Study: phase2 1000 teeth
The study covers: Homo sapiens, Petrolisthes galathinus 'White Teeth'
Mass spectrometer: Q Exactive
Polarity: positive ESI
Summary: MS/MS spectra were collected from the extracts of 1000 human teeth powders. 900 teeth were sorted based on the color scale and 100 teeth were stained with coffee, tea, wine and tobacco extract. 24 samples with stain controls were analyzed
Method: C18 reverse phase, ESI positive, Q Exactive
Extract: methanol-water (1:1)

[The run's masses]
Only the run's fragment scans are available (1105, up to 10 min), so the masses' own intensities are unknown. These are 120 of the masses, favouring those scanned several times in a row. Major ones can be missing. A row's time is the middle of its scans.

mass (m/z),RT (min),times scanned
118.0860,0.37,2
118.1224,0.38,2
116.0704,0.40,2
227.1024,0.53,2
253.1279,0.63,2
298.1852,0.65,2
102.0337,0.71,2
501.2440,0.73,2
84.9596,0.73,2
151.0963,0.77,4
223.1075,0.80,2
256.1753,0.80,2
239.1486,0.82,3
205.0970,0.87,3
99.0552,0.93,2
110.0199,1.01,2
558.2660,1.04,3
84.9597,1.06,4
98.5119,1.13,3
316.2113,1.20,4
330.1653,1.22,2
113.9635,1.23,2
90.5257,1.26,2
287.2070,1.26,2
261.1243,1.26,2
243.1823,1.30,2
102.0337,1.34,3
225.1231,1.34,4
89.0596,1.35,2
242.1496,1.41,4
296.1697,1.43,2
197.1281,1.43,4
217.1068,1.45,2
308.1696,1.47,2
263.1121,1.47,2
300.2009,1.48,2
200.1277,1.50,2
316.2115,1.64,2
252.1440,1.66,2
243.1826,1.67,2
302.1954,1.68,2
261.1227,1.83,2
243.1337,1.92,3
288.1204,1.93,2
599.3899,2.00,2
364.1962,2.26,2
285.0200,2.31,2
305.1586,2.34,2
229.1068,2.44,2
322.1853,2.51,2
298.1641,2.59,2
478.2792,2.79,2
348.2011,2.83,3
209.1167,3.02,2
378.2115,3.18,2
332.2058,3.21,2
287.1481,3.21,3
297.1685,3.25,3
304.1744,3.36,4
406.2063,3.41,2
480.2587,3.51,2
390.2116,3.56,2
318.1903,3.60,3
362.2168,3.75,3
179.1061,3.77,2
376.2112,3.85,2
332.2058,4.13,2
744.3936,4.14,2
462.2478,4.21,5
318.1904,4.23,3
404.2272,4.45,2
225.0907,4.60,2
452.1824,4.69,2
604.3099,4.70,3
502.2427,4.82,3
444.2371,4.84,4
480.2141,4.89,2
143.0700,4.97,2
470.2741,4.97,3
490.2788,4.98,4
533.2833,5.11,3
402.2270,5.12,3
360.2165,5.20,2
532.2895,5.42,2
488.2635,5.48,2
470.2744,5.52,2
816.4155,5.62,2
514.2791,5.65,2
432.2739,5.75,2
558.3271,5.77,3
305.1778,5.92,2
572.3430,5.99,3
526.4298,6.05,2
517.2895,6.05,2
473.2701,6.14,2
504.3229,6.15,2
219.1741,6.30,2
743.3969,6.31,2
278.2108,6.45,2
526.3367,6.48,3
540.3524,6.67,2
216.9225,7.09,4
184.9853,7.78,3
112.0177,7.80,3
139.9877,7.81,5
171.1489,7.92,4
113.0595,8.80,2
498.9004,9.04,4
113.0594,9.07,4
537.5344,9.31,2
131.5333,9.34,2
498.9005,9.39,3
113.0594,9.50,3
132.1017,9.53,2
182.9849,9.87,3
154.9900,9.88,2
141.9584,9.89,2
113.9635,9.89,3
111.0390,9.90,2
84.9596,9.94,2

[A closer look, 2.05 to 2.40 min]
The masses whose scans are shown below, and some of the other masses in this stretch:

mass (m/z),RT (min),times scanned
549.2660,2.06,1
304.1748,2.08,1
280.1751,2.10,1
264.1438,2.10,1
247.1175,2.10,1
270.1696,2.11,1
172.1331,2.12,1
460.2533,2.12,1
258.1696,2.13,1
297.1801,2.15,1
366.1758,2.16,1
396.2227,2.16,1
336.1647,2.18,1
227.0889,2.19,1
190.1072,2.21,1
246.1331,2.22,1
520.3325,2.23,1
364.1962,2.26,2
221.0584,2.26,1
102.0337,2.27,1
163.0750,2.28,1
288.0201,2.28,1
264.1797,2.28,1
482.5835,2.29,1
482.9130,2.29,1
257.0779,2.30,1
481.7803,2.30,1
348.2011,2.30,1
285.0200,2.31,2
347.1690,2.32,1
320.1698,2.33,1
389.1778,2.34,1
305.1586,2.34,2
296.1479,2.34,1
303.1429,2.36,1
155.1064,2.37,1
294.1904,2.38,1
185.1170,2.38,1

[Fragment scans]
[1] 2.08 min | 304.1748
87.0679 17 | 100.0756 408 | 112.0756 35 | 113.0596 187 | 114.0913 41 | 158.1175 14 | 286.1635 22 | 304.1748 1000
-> Best ion formula, uncertain: C14H26NO6+.
Structure candidates for C14H22O6 [M+NH4]+, most likely first: 12% C=C(C)C(=O)OCCOCCOCCOC(=O)C(=C)C; 88% something else
Peak formulas, by exact mass: 304.1748 = precursor; 286.1635 = C14H24NO5+; 114.0913 = C6H12NO+; 113.0596 = C6H9O2+; 112.0756 = C6H10NO+; 100.0756 = C5H10NO+

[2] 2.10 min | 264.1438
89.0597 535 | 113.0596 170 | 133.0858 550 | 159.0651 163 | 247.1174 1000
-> Ion formula C11H22NO6+; adduct and structure open.
Peak formulas, by exact mass: 247.1174 = C11H19O6+; 159.0651 = C7H11O4+; 133.0858 = C6H13O3+; 113.0596 = C6H9O2+; 89.0597 = C4H9O2+

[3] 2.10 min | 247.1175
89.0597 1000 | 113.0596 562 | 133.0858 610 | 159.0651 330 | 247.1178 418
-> Best ion formula, uncertain: C11H19O6+.
Peak formulas, by exact mass: 247.1178 = precursor; 159.0651 = C7H11O4+; 133.0858 = C6H13O3+; 113.0596 = C6H9O2+; 89.0597 = C4H9O2+

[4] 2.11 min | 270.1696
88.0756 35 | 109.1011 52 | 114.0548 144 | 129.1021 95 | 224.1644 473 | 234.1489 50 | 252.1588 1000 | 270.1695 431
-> C14H24NO4+; most likely C14H23NO4 as [M+H]+. No structure assigned.
Structure candidates for C14H23NO4 [M+H]+, most likely first: 27% O=C(O)CCCCCCCC(=O)C=CC=NCCO; 5% CCCCCCCC(=O)C1=C(O)C(CCO)NC1=O; 68% something else
Peak formulas, by exact mass: 270.1695 = precursor; 252.1588 = C14H22NO3+; 234.1489 = C14H20NO2+; 224.1644 = C13H22NO2+; 114.0548 = C5H8NO2+; 109.1011 = C8H13+

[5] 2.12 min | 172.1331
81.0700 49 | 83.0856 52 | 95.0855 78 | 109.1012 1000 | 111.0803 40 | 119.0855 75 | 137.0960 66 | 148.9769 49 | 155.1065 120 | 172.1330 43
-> C9H18NO2+; most likely C9H14O2 as [M+NH4]+. No structure assigned.
Peak formulas, by exact mass: 172.1330 = precursor; 155.1065 = C9H15O2+; 137.0960 = C9H13O+; 119.0855 = C9H11+; 111.0803 = C7H11O+; 109.1012 = C8H13+; 95.0855 = C7H11+; 83.0856 = C6H11+; 81.0700 = C6H9+

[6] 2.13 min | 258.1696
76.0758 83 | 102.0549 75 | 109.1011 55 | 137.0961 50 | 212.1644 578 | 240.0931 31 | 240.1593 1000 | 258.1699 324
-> C13H24NO4+; most likely C13H23NO4 as [M+H]+. No structure assigned. Class: Carboxylic acids and derivatives.
Structure candidates for C13H23NO4 [M+H]+, most likely first: 9% CC1(C(=O)O)CCC(C(=O)NCCCO)C1(C)C; 7% CN(CCO)C(=O)C1CCC(C)(C(=O)O)C1(C)C (in silico); 5% COCCNC(=O)C1CCC(C)(C(=O)O)C1(C)C; 4% CN(CCO)C(=O)CC1(C(=O)O)CCCCCC1; 75% something else
Peak formulas, by exact mass: 258.1699 = precursor; 240.1593 = C13H22NO3+; 212.1644 = C12H22NO2+; 137.0961 = C9H13O+; 109.1011 = C8H13+; 102.0549 = C4H8NO2+; 76.0758 = C3H10NO+

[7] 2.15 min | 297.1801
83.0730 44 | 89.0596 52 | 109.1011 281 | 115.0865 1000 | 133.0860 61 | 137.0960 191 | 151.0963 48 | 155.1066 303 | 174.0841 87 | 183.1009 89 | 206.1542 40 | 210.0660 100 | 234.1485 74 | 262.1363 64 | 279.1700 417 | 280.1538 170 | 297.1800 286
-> C15H25N2O4+; most likely C15H24N2O4 as [M+H]+. No structure assigned. Class: Carboxylic acids and derivatives.
Peak formulas, by exact mass: 297.1800 = precursor; 280.1538 = C15H22NO4+; 279.1700 = C15H23N2O3+; 234.1485 = C14H20NO2+; 206.1542 = C13H20NO+; 183.1009 = C10H15O3+; 155.1066 = C9H15O2+; 151.0963 = C6H15O4+; 137.0960 = C9H13O+; 115.0865 = C5H11N2O+; 109.1011 = C8H13+

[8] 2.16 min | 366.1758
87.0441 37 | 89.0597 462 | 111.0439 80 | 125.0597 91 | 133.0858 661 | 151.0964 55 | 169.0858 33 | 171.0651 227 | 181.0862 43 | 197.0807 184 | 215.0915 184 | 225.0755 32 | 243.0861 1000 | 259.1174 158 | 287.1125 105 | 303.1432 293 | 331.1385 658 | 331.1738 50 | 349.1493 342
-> Mass differences fit NH3 to 349.1493, H2O + NH3 to 331.1385. Small ions: 133.0858 C6H13O3+, 125.0597 C7H9O2+, 111.0439 C6H7O2+, 89.0597 C4H9O2+. Often a marker: 133.0858 (polyethylene glycol unit), 89.0597 (polyethylene glycol unit); isomers are possible.

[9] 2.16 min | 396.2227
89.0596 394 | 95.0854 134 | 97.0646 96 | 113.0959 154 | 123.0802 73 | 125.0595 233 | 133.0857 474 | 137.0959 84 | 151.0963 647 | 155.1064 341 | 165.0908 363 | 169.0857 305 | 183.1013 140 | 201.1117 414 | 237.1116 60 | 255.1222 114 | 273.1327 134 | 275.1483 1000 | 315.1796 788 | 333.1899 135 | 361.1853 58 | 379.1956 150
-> Formula candidates: C17H34NO9+ 0.76; C18H38NO4S2+ 0.16. If right, neutral C17H30O9, [M+NH4]+. Under C17H34NO9+: peaks explained: 379.1956 C17H31O9+, 361.1853 C17H29O8+, 333.1899 C16H29O7+, 315.1796 C16H27O6+, 275.1483 C13H23O6+, 201.1117 C10H17O4+, 183.1013 C10H15O3+, 169.0857 C9H13O3+, 165.0908 C10H13O2+, 155.1064 C9H15O2+, 151.0963 C6H15O4+, 137.0959 C9H13O+, 133.0857 C6H13O3+, 125.0595 C7H9O2+, 123.0802 C8H11O+, 113.0959 C7H13O+, 97.0646 C6H9O+, 95.0854 C7H11+, 89.0596 C4H9O2+. Mass differences fit NH3 to 379.1956.

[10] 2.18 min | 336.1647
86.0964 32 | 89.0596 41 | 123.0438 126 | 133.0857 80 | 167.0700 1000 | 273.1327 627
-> C14H26NO8+; most likely C14H22O8 as [M+NH4]+. No structure assigned.
Peak formulas, by exact mass: 273.1327 = C13H21O6+; 167.0700 = C9H11O3+; 133.0857 = C6H13O3+; 123.0438 = C7H7O2+; 89.0596 = C4H9O2+

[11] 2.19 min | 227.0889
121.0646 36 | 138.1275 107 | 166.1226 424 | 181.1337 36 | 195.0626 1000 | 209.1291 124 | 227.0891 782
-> Best ion formula, uncertain: C9H16NaO5+. A better scan would help confirm this.
Peak formulas, by exact mass: 227.0891 = precursor; 195.0626 = C8H12NaO4+

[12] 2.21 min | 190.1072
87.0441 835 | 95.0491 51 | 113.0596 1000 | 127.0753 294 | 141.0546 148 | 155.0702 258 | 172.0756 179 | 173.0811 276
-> Ion formula C8H16NO4+; adduct and structure open.
Peak formulas, by exact mass: 173.0811 = C8H13O4+; 155.0702 = C8H11O3+; 141.0546 = C7H9O3+; 127.0753 = C7H11O2+; 113.0596 = C6H9O2+; 95.0491 = C6H7O+; 87.0441 = C4H7O2+

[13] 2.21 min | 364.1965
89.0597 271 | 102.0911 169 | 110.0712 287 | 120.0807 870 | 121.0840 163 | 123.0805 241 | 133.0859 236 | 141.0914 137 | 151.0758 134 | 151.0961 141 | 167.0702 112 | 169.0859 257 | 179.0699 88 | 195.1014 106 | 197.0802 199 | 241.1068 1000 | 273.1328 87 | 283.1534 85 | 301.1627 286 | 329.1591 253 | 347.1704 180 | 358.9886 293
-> Best ion formula, uncertain: C16H30NO8+.
Peak formulas, by exact mass: 347.1704 = C16H27O8+; 329.1591 = C16H25O7+; 301.1627 = C15H25O6+; 283.1534 = C15H23O5+; 273.1328 = C13H21O6+; 197.0802 = C10H13O4+; 195.1014 = C11H15O3+; 179.0699 = C10H11O3+; 169.0859 = C9H13O3+; 167.0702 = C9H11O3+; 151.0961 = C6H15O4+; 151.0758 = C9H11O2+; 141.0914 = C8H13O2+; 133.0859 = C6H13O3+; 123.0805 = C8H11O+; 89.0597 = C4H9O2+

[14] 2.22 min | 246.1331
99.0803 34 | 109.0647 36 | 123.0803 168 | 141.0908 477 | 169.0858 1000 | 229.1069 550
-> C11H20NO5+; most likely C11H16O5 as [M+NH4]+. No structure assigned.
Peak formulas, by exact mass: 229.1069 = C11H17O5+; 169.0858 = C9H13O3+; 141.0908 = C8H13O2+; 123.0803 = C8H11O+

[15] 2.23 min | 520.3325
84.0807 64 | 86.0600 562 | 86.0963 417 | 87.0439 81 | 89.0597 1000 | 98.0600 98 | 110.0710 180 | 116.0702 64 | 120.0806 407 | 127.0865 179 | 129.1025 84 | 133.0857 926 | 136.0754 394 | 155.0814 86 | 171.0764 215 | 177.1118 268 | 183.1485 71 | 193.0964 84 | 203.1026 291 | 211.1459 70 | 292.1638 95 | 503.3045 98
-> Ion formula C22H50NO12+; adduct and structure open. Class: Organooxygen compounds.
Peak formulas, by exact mass: 503.3045 = C22H47O12+; 177.1118 = C8H17O4+; 133.0857 = C6H13O3+; 89.0597 = C4H9O2+; 87.0439 = C4H7O2+

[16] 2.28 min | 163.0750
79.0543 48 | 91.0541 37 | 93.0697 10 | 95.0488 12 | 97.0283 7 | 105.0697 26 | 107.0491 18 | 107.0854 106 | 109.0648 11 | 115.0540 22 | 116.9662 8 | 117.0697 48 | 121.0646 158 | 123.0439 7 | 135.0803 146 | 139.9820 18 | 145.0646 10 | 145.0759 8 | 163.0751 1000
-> Ion formula C10H11O2+; adduct and structure open.
Peak formulas, by exact mass: 163.0751 = precursor; 145.0646 = C10H9O+; 135.0803 = C9H11O+; 123.0439 = C7H7O2+; 121.0646 = C8H9O+; 117.0697 = C9H9+; 115.0540 = C9H7+; 109.0648 = C7H9O+; 107.0854 = C8H11+; 107.0491 = C7H7O+; 105.0697 = C8H9+; 97.0283 = C5H5O2+; 95.0488 = C6H7O+; 93.0697 = C7H9+; 91.0541 = C7H7+; 79.0543 = C6H7+

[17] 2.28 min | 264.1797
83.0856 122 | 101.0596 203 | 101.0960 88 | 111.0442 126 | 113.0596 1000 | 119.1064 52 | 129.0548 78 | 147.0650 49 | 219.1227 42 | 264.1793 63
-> C12H26NO5+; most likely C12H22O5 as [M+NH4]+. No structure assigned.
Peak formulas, by exact mass: 264.1793 = precursor; 219.1227 = C10H19O5+; 147.0650 = C6H11O4+; 129.0548 = C6H9O3+; 119.1064 = C6H15O2+; 113.0596 = C6H9O2+; 111.0442 = C6H7O2+; 101.0960 = C6H13O+; 101.0596 = C5H9O2+; 83.0856 = C6H11+

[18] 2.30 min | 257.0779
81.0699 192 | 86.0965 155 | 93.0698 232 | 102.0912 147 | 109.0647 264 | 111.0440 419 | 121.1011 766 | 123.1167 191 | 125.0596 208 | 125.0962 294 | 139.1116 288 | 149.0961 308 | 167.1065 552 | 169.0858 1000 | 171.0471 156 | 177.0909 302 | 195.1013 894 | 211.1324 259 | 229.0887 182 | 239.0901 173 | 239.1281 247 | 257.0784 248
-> Small ions: 149.0961 C10H13O+, 125.0596 C7H9O2+, 121.1011 C9H13+, 111.0440 C6H7O2+, 109.0647 C7H9O+, 93.0698 C7H9+, 86.0965 C5H12N+, 81.0699 C6H9+. Often a marker: 86.0965 (leucine or isoleucine immonium); isomers are possible.

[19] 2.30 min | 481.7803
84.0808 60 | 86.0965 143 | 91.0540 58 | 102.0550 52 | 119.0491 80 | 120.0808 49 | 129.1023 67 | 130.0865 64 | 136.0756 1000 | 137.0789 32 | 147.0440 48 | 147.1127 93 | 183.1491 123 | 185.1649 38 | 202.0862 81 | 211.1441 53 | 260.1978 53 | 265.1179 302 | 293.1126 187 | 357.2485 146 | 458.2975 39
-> Small ions: 147.1127 C6H15N2O2+, 136.0756 C8H10NO+, 130.0865 C6H12NO2+, 129.1023 C6H13N2O+, 102.0550 C4H8NO2+, 91.0540 C7H7+, 86.0965 C5H12N+, 84.0808 C5H10N+. Often a marker: 136.0756 (tyrosine immonium); isomers are possible.

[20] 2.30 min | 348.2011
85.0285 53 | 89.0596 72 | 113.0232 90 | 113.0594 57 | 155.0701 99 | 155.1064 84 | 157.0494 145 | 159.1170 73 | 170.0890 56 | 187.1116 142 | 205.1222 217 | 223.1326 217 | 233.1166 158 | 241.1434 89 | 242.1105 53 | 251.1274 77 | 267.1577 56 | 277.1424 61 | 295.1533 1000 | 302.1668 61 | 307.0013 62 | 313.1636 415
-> C16H30NO7+; most likely C16H26O7 as [M+NH4]+. No structure assigned.
Peak formulas, by exact mass: 313.1636 = C16H25O6+; 295.1533 = C16H23O5+; 277.1424 = C16H21O4+; 267.1577 = C15H23O4+; 251.1274 = C14H19O4+; 241.1434 = C13H21O4+; 233.1166 = C14H17O3+; 223.1326 = C13H19O3+; 205.1222 = C13H17O2+; 187.1116 = C13H15O+; 159.1170 = C12H15+; 157.0494 = C7H9O4+; 155.1064 = C9H15O2+; 155.0701 = C8H11O3+; 113.0594 = C6H9O2+; 113.0232 = C5H5O3+; 89.0596 = C4H9O2+; 85.0285 = C4H5O2+

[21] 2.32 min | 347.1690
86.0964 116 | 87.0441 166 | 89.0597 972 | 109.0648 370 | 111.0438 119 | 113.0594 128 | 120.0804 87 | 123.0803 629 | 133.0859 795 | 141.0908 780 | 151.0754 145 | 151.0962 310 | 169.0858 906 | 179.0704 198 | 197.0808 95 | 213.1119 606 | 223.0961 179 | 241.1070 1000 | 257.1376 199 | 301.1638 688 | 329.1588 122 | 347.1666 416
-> Precursor ion composition C16H27O8+; no structure assigned.
Peak formulas, by exact mass: 347.1666 = precursor; 329.1588 = C16H25O7+; 301.1638 = C15H25O6+; 257.1376 = C13H21O5+; 241.1070 = C12H17O5+; 213.1119 = C11H17O4+; 197.0808 = C10H13O4+; 179.0704 = C10H11O3+; 169.0858 = C9H13O3+; 151.0962 = C6H15O4+; 151.0754 = C9H11O2+; 141.0908 = C8H13O2+; 133.0859 = C6H13O3+; 123.0803 = C8H11O+; 113.0594 = C6H9O2+; 111.0438 = C6H7O2+; 109.0648 = C7H9O+; 89.0597 = C4H9O2+; 87.0441 = C4H7O2+

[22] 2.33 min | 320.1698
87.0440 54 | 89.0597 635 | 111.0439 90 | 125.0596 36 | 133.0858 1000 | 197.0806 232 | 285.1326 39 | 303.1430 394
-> C14H26NO7+; most likely C14H22O7 as [M+NH4]+. No structure assigned.
Peak formulas, by exact mass: 303.1430 = C14H23O7+; 133.0858 = C6H13O3+; 111.0439 = C6H7O2+; 89.0597 = C4H9O2+; 87.0440 = C4H7O2+

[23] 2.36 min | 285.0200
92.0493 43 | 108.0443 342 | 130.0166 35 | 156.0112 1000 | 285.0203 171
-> C10H9ClN4O2S, seen as [M+H]+. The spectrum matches Sulfachloropyridazine, Nc1ccc(S(=O)(=O)Nc2ccc(Cl)nn2)cc1 (MSI level 2). Belongs to Benzenoids > Benzene and substituted derivatives.
Peak formulas, by exact mass: 285.0203 = precursor; 156.0112 = C6H6NO2S+ (piece *S(=O)(=O)c1ccc(N)cc1); 130.0166 = C4H5ClN3+ (piece *Nc1ccc(Cl)nn1); 108.0443 = C6H6NO+; 92.0493 = C6H6N+ (piece *c1ccc(N)cc1)

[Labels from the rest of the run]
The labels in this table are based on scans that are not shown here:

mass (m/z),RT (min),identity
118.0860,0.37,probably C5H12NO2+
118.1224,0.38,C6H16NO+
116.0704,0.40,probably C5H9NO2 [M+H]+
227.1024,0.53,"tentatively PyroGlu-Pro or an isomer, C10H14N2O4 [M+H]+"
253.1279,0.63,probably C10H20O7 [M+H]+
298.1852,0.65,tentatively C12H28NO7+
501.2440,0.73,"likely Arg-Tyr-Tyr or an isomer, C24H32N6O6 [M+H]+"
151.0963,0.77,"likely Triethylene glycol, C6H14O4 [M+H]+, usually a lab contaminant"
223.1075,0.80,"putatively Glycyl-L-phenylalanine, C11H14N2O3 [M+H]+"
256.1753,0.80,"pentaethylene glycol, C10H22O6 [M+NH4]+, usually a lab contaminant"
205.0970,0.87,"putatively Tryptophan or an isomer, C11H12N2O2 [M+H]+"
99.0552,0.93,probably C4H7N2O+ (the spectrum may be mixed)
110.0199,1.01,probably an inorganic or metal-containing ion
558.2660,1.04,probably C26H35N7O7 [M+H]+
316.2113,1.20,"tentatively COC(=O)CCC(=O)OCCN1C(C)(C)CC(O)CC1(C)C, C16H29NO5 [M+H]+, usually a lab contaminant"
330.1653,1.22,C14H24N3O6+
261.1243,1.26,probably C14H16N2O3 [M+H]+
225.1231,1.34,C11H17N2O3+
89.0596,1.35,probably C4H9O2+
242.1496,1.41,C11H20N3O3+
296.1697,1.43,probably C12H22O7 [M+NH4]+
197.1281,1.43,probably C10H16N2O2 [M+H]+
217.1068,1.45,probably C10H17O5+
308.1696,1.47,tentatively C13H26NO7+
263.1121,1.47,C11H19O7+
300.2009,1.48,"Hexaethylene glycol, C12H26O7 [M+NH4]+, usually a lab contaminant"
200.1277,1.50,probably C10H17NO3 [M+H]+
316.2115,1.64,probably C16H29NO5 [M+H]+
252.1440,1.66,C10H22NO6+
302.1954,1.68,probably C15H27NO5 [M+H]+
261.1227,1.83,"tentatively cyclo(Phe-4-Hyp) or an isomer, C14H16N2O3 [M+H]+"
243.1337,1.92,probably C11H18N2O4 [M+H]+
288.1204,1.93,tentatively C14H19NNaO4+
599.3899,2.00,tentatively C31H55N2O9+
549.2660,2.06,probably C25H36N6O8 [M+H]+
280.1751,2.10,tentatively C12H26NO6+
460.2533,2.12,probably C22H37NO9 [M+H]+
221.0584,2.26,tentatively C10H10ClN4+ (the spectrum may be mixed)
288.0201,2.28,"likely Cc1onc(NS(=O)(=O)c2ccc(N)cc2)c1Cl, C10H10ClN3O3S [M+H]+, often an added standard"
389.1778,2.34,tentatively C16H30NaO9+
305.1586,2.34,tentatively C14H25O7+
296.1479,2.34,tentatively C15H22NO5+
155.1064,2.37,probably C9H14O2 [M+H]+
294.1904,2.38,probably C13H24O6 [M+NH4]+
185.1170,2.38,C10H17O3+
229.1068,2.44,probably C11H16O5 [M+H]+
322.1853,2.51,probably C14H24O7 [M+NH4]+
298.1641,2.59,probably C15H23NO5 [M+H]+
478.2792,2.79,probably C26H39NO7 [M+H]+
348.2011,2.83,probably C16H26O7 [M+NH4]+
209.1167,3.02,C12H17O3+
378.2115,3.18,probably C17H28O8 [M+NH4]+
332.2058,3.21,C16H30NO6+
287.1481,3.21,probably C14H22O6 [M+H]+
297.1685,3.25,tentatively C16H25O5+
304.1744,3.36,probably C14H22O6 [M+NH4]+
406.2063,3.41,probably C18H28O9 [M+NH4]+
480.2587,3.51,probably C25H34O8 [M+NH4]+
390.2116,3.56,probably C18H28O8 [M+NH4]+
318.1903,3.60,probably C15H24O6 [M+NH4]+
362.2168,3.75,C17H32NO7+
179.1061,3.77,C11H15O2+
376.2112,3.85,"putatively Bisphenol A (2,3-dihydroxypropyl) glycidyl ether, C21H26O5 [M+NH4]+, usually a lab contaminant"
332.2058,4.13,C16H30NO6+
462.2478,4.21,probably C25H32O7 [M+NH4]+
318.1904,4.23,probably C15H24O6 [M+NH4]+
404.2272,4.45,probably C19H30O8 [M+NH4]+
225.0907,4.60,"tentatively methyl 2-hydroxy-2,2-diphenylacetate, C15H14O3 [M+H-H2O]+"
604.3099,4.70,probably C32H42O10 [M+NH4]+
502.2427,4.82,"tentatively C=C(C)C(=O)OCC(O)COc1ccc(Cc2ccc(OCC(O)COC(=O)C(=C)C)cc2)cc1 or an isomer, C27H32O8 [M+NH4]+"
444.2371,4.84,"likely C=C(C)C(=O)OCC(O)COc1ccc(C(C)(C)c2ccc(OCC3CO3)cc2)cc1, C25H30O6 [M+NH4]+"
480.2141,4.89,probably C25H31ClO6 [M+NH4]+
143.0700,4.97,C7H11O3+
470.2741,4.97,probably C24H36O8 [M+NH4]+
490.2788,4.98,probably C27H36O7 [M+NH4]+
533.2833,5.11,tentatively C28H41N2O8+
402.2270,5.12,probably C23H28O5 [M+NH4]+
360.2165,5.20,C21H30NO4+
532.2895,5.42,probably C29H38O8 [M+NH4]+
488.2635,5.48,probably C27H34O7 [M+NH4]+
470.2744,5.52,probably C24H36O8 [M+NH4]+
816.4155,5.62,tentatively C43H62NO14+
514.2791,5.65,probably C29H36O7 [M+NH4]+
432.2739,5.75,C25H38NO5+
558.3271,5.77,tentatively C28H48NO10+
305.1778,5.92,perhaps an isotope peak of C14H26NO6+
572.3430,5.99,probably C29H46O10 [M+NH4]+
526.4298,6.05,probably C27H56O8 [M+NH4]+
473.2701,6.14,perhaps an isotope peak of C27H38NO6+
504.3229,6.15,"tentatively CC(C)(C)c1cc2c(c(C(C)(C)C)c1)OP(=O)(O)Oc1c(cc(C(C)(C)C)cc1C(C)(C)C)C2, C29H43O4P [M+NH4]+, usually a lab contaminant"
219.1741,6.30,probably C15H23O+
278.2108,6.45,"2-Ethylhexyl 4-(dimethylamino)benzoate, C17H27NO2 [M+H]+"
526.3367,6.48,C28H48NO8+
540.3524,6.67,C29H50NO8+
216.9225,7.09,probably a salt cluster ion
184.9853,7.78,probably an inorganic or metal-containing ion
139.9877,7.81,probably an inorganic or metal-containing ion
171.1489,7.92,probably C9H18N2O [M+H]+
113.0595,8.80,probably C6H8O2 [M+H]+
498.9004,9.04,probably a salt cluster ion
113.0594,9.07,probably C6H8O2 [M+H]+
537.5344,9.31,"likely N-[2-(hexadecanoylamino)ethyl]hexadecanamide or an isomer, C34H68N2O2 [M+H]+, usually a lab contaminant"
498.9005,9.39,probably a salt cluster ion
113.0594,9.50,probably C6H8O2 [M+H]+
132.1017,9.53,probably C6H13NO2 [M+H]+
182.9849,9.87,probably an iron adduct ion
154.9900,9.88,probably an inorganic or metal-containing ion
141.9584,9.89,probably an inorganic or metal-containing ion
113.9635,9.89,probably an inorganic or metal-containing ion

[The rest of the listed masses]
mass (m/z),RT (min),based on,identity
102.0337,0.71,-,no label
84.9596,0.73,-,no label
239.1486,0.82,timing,"probably [M+H]+ of the molecule that gives 256.1753 (pentaethylene glycol), usually a lab contaminant"
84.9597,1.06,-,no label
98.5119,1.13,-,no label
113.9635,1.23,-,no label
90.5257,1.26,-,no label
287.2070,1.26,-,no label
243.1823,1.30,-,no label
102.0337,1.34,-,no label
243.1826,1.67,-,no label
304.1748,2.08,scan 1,tentatively C14H26NO6+
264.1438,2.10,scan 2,C11H22NO6+
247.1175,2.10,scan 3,tentatively C11H19O6+
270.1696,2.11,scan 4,probably C14H23NO4 [M+H]+
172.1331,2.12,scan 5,probably C9H14O2 [M+NH4]+
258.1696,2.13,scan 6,probably C13H23NO4 [M+H]+
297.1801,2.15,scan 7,probably C15H24N2O4 [M+H]+
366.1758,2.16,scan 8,no label
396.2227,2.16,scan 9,no label
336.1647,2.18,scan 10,probably C14H22O8 [M+NH4]+
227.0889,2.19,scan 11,tentatively C9H16NaO5+
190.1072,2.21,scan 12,C8H16NO4+
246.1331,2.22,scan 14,probably C11H16O5 [M+NH4]+
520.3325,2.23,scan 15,C22H50NO12+
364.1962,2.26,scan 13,tentatively C16H30NO8+
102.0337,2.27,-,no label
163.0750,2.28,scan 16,C10H11O2+
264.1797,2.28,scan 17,probably C12H22O5 [M+NH4]+
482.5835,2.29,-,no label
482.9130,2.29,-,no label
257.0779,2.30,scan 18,no label
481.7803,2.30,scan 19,no label
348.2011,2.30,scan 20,probably C16H26O7 [M+NH4]+
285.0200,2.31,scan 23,"putatively Sulfachloropyridazine, C10H9ClN4O2S [M+H]+, often an added standard"
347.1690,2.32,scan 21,C16H27O8+
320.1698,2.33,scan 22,probably C14H22O7 [M+NH4]+
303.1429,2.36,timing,probably [M+H]+ of the molecule that gives 320.1698 (C14H22O7)
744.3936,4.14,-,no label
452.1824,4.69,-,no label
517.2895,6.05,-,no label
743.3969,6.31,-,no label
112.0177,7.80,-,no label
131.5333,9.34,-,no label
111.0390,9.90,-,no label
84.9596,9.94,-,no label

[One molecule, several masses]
- At 0.80 min, 2 masses probably come from one molecule, pentaethylene glycol (C10H22O6), usually a lab contaminant: 256.1753 [M+NH4]+ and 239.1486 [M+H]+.
- At 2.33 min, 2 masses probably come from one molecule, C14H22O7: 320.1698 [M+NH4]+ and 303.1429 [M+H]+.